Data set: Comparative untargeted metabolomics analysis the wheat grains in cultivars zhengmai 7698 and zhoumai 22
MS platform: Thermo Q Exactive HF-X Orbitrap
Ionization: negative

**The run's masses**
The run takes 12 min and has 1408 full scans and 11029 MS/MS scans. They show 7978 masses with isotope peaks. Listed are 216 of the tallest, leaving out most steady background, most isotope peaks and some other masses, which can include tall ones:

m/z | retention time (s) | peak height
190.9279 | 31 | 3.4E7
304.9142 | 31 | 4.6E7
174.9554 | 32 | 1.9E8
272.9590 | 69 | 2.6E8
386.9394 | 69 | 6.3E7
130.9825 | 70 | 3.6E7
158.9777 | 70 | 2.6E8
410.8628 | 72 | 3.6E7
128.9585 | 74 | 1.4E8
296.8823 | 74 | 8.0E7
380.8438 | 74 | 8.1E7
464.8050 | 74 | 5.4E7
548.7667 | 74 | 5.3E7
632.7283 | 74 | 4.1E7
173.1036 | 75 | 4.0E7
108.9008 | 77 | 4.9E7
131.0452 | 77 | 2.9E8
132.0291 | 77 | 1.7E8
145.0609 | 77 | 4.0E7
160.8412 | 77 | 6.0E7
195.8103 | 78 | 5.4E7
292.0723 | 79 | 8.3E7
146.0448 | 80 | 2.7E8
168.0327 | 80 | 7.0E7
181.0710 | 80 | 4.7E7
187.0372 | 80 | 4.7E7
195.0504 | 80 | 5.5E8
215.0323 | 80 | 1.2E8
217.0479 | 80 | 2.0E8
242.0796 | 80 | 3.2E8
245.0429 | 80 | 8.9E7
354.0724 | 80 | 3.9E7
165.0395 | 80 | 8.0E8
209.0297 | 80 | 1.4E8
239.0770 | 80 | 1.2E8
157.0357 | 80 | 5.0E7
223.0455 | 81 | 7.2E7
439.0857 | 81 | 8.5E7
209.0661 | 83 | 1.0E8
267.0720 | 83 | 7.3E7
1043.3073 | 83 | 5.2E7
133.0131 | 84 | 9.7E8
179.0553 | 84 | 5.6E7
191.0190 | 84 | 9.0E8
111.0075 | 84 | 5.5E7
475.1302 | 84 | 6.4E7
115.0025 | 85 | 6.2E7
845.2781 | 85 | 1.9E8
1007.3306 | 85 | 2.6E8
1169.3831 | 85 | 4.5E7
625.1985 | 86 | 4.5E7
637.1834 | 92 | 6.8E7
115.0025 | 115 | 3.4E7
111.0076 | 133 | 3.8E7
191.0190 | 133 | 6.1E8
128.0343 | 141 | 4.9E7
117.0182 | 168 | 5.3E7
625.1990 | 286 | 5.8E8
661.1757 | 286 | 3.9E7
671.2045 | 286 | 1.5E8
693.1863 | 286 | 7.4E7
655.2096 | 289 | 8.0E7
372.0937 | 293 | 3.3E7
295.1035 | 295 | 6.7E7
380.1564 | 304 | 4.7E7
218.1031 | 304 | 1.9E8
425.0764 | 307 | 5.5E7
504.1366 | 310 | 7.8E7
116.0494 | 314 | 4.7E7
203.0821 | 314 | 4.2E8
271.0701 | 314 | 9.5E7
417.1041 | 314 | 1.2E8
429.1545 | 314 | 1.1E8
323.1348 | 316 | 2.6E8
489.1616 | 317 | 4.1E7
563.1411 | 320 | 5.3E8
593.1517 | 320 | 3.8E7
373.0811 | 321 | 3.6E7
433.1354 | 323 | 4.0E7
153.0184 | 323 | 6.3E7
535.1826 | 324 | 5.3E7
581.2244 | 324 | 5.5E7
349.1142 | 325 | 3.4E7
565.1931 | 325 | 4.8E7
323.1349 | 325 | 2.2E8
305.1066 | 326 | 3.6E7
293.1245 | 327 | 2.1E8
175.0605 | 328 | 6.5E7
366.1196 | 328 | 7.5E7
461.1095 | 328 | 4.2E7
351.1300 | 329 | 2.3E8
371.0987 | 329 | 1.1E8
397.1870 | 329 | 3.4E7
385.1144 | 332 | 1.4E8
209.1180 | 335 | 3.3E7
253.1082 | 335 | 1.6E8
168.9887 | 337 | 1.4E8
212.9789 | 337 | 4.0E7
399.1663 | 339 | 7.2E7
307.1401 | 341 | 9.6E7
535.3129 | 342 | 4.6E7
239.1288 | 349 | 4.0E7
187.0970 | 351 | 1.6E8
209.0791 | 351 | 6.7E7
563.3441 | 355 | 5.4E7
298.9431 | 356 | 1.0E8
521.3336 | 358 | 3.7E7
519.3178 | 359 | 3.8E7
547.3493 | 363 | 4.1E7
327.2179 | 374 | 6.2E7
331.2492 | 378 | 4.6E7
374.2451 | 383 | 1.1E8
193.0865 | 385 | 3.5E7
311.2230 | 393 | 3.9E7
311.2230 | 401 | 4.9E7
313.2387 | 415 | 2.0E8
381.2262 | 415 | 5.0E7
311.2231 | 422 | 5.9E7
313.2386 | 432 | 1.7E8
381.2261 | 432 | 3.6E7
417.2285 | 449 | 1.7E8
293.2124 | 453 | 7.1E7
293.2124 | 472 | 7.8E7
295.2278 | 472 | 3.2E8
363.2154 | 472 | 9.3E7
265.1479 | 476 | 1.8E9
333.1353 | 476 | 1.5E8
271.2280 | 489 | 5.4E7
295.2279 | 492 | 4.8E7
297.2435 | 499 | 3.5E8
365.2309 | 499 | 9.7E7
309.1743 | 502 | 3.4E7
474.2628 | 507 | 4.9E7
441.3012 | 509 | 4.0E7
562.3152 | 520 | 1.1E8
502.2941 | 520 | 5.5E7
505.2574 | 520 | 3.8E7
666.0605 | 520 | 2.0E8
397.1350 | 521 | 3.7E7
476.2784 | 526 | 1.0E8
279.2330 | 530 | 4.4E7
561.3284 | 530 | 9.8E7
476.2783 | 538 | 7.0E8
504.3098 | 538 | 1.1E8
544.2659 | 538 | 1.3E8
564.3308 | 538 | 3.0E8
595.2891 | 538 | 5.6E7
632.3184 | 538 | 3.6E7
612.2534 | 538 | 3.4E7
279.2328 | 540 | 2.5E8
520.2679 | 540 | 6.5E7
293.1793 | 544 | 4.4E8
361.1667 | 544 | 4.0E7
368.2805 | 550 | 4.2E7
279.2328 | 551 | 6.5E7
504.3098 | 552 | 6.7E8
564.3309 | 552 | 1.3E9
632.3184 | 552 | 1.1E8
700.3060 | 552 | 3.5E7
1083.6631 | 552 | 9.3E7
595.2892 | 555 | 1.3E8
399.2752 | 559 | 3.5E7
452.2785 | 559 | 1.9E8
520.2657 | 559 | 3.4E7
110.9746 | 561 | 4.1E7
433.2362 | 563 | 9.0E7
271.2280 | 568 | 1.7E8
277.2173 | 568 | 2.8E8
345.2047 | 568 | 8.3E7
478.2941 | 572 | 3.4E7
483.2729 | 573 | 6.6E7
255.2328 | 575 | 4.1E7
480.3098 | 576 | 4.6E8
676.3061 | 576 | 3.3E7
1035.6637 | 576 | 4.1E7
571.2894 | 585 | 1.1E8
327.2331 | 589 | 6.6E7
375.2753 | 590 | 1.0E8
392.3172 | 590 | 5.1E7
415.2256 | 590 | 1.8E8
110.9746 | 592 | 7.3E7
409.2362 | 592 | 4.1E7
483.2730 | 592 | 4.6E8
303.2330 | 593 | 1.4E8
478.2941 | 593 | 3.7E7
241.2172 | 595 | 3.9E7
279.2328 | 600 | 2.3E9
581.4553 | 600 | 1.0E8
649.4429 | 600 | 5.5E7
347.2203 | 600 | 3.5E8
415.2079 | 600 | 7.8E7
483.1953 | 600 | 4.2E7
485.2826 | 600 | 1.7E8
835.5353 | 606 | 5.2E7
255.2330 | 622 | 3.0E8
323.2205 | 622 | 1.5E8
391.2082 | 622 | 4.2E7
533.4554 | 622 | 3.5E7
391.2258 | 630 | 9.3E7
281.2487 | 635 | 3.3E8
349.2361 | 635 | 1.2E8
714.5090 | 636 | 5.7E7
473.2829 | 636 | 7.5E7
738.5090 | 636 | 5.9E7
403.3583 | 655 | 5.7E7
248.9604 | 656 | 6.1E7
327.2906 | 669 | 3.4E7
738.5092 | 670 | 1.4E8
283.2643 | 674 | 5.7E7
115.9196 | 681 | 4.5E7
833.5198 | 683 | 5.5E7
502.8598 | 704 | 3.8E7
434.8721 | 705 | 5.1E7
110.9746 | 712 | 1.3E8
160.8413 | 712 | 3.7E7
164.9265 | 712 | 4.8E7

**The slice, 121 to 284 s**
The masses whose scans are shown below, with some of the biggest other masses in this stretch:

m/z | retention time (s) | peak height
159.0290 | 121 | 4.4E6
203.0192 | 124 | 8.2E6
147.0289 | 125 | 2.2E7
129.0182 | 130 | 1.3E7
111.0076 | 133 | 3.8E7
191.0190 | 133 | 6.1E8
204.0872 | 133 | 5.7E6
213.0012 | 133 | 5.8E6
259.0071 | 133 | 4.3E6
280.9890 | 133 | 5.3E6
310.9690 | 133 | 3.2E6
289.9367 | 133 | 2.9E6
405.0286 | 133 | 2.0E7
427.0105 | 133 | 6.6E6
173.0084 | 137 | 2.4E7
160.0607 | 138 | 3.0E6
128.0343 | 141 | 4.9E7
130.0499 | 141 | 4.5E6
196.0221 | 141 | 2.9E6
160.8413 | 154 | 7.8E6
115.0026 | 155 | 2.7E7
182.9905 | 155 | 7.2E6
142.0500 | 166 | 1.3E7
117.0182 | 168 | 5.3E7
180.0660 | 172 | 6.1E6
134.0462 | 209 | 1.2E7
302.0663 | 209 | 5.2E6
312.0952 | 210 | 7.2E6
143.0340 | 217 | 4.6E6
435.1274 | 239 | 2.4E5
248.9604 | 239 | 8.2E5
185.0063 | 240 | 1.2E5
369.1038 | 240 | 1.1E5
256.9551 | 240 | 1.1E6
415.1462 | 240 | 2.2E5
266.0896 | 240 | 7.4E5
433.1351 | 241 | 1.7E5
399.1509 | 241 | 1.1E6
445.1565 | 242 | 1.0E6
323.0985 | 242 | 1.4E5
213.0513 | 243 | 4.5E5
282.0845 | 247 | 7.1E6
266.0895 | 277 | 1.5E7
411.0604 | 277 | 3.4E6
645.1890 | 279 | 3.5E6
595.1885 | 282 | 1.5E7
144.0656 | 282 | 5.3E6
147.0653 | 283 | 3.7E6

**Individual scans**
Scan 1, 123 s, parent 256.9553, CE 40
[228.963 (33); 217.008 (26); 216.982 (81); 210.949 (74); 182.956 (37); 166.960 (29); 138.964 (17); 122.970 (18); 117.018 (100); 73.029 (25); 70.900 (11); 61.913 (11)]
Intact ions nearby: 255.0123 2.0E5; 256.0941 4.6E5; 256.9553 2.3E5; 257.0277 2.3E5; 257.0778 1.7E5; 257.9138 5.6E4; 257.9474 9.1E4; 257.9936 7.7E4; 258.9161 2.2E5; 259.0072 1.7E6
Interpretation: Likely inorganic or metal-containing ion. The spectrum may be mixed.

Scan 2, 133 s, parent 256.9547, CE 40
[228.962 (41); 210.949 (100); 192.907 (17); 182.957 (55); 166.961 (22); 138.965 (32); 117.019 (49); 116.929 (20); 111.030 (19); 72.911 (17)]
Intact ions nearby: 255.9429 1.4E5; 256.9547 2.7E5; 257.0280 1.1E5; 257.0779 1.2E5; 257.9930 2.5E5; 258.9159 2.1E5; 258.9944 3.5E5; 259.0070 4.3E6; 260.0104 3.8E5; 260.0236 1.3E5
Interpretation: Likely inorganic or metal-containing ion.

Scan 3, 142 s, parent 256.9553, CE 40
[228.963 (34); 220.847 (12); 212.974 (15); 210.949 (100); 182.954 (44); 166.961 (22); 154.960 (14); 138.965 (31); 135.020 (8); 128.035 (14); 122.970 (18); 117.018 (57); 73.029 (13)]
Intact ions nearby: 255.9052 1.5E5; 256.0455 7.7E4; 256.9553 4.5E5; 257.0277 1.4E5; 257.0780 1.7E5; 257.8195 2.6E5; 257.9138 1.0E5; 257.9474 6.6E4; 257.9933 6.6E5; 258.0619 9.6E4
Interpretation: Likely inorganic or metal-containing ion. The spectrum may be mixed.

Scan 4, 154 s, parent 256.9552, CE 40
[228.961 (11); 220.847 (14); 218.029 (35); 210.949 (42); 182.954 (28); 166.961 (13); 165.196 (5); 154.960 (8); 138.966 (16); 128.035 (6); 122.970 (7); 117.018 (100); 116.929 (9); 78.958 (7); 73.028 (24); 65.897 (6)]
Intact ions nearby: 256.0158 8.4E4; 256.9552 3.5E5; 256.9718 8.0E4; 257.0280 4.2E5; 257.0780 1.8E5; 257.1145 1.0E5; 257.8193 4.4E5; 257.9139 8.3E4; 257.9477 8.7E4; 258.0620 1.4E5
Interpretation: Likely inorganic or metal-containing ion. The spectrum may be mixed.

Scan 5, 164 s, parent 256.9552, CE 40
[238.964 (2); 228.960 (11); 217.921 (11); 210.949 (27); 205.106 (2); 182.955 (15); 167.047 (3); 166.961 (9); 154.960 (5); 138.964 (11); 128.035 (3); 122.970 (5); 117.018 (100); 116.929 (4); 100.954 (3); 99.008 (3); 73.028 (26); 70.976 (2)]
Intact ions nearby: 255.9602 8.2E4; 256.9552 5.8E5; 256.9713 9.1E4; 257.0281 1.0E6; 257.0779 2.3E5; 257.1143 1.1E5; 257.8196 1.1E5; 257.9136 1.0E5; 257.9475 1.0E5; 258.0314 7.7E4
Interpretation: Likely inorganic or metal-containing ion. The spectrum may be mixed.

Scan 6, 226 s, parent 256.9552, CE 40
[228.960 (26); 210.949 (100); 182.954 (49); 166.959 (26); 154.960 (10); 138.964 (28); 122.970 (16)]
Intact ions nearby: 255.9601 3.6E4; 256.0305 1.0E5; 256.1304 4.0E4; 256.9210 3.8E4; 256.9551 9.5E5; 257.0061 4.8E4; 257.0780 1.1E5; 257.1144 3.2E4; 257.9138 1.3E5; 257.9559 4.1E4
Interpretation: Likely inorganic or metal-containing ion.

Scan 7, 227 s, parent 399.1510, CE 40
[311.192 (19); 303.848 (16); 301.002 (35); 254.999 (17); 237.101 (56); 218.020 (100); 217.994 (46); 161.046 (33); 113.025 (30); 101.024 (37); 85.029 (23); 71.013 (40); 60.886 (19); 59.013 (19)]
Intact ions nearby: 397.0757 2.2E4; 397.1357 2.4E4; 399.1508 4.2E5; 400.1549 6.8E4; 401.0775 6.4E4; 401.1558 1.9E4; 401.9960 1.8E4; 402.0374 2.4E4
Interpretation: No confident match or formula.

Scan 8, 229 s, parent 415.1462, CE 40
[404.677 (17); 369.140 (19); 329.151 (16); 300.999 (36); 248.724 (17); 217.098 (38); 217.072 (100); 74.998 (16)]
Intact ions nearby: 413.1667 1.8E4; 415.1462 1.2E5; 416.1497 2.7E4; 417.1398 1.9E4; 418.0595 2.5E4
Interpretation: Tentative composition C15H27O13-. Another ion of the same compound would help confirm this. Some main peaks are unassigned, so the spectrum may be mixed.

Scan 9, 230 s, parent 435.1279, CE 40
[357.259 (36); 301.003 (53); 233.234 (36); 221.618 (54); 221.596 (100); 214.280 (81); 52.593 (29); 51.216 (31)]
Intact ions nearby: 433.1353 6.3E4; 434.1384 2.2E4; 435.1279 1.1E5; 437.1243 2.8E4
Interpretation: Tentative composition C15H28ClO12-. Another ion of the same compound would help confirm this. Some main peaks are unassigned, so the spectrum may be mixed.

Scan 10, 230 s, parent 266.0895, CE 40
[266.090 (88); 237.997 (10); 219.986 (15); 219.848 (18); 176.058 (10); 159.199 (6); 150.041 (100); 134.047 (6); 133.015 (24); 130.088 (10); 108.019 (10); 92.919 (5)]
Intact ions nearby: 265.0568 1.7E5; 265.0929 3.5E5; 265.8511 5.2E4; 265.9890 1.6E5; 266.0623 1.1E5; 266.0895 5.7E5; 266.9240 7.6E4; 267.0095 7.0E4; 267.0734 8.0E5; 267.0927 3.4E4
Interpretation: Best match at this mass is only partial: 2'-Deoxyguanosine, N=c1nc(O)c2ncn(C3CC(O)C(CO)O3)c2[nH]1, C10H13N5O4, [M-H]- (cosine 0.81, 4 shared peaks).

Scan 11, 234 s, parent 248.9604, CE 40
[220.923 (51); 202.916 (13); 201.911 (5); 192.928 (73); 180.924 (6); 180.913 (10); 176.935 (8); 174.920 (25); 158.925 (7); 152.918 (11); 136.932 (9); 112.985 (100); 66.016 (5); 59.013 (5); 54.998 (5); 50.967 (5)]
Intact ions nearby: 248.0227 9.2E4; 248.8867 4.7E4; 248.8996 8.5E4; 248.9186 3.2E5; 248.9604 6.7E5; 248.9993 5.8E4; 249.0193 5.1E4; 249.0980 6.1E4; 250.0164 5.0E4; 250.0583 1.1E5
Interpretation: Likely inorganic or metal-containing ion. The spectrum may be mixed.

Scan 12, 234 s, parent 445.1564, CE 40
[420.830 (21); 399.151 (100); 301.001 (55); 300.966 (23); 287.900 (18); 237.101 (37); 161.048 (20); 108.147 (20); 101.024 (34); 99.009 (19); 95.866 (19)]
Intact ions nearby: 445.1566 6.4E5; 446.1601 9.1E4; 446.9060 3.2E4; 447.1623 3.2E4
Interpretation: Elutes with scan 9, and the two masses fit one molecule, C15H28O12, as [M+Cl]- there and [M+HCOO]- here. So this ion is probably C16H29O14-.

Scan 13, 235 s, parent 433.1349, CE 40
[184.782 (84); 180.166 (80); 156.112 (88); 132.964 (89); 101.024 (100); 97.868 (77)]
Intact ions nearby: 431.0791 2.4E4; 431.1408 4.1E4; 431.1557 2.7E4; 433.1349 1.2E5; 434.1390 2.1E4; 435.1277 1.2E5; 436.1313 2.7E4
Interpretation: Tentative composition C18H25O12-. Some main peaks are unassigned, so the spectrum may be mixed.

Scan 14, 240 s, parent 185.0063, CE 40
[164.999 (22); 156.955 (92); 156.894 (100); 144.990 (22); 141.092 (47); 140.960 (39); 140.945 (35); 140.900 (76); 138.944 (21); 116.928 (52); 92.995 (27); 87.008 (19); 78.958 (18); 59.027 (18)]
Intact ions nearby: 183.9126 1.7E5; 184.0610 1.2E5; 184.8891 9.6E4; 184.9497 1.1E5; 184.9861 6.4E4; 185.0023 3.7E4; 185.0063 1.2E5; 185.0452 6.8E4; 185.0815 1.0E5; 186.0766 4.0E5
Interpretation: Likely inorganic or metal-containing ion. The spectrum may be mixed.

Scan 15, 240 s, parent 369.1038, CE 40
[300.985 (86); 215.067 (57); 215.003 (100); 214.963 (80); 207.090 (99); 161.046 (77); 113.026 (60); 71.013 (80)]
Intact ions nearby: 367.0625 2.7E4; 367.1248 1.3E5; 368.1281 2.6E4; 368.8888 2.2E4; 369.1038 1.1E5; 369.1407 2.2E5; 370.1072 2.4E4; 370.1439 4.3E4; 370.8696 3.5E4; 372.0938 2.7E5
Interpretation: Tentative composition C13H21O12-. The spectrum may be mixed.

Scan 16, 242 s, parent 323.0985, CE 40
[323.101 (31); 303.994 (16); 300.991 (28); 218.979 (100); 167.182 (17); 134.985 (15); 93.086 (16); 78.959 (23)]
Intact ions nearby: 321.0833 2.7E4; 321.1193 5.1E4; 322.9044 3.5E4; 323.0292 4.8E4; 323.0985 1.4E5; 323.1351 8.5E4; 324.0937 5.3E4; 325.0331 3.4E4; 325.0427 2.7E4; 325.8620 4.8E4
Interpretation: Composition C12H19O10-; not identified further. A better scan would help confirm this. Some main peaks are unassigned, so the spectrum may be mixed. The spectrum may be mixed.

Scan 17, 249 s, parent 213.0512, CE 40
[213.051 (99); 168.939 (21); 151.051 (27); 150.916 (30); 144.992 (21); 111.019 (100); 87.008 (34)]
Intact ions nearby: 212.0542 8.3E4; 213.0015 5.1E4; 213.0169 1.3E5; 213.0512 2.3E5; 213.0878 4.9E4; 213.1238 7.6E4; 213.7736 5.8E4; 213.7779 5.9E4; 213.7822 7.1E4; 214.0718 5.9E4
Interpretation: Tentative formulas, best first: C8H9N2O5- 0.27. The spectrum may be mixed.

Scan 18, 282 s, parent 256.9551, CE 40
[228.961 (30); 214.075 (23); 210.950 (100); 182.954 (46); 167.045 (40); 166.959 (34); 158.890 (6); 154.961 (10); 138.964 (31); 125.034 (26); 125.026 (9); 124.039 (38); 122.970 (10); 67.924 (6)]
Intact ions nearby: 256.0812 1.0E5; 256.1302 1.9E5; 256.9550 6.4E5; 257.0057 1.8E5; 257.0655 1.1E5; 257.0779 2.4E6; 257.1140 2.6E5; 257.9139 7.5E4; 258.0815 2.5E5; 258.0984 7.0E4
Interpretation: Likely inorganic or metal-containing ion. The spectrum may be mixed.

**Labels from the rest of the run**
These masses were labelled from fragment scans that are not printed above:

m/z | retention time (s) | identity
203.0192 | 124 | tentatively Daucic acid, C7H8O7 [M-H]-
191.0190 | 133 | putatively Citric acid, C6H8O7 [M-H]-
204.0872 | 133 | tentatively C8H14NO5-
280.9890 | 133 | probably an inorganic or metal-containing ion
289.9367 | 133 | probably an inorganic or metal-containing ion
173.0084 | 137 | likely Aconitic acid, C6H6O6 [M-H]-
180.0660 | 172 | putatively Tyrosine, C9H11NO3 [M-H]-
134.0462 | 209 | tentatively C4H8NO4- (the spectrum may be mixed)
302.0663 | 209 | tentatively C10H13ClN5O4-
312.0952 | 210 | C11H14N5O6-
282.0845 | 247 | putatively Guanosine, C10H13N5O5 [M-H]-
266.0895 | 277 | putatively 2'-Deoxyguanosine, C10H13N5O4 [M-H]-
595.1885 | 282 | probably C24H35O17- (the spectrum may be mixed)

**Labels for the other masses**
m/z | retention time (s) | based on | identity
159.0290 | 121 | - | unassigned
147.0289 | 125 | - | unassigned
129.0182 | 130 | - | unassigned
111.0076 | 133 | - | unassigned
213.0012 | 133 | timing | probably [M+Na-2H]- of the molecule that gives 191.0190 (putatively Citric acid)
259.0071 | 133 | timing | probably [M-H+HCOONa]- of the molecule that gives 191.0190 (putatively Citric acid)
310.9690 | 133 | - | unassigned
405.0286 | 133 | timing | probably [2M+Na-2H]- of the molecule that gives 191.0190 (putatively Citric acid)
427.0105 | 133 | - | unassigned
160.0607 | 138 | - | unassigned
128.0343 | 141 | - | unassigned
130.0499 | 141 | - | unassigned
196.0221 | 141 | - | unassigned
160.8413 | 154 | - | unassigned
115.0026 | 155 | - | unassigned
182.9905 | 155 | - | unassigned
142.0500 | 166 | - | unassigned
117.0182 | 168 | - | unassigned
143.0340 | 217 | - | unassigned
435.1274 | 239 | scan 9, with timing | probably [M+Cl]- of the molecule that gives 445.1565 (tentatively C15H28O12)
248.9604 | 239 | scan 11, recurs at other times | probably an inorganic or metal-containing ion (perhaps background, or a peak's tail)
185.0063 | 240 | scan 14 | probably an inorganic or metal-containing ion
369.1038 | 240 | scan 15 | tentatively C13H21O12- (the spectrum may be mixed)
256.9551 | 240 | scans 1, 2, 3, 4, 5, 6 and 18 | probably an inorganic or metal-containing ion
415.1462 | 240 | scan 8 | tentatively C15H27O13- (the spectrum may be mixed)
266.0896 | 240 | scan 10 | unassigned
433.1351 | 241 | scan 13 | tentatively C18H25O12- (the spectrum may be mixed)
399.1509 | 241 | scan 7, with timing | probably [M-H]- of the molecule that gives 445.1565 (tentatively C15H28O12)
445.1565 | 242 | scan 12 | tentatively C16H29O14- (the spectrum may be mixed), which with 399.1509 and 435.1274 fits [M+HCOO]- of C15H28O12
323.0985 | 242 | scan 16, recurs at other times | probably C12H19O10- (the spectrum may be mixed) (perhaps background, or a peak's tail)
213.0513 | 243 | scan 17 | unassigned
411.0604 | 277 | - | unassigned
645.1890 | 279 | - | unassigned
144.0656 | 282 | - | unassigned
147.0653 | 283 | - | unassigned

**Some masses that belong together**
- At 133 s, 4 masses probably come from one molecule, putatively Citric acid (C6H8O7): 191.0190 [M-H]-, 213.0012 [M+Na-2H]-, 259.0071 [M-H+HCOONa]- and 405.0286 [2M+Na-2H]-.
- At 242 s, 3 masses probably come from one molecule, C15H28O12: 445.1565 [M+HCOO]-, 399.1509 [M-H]- and 435.1274 [M+Cl]-.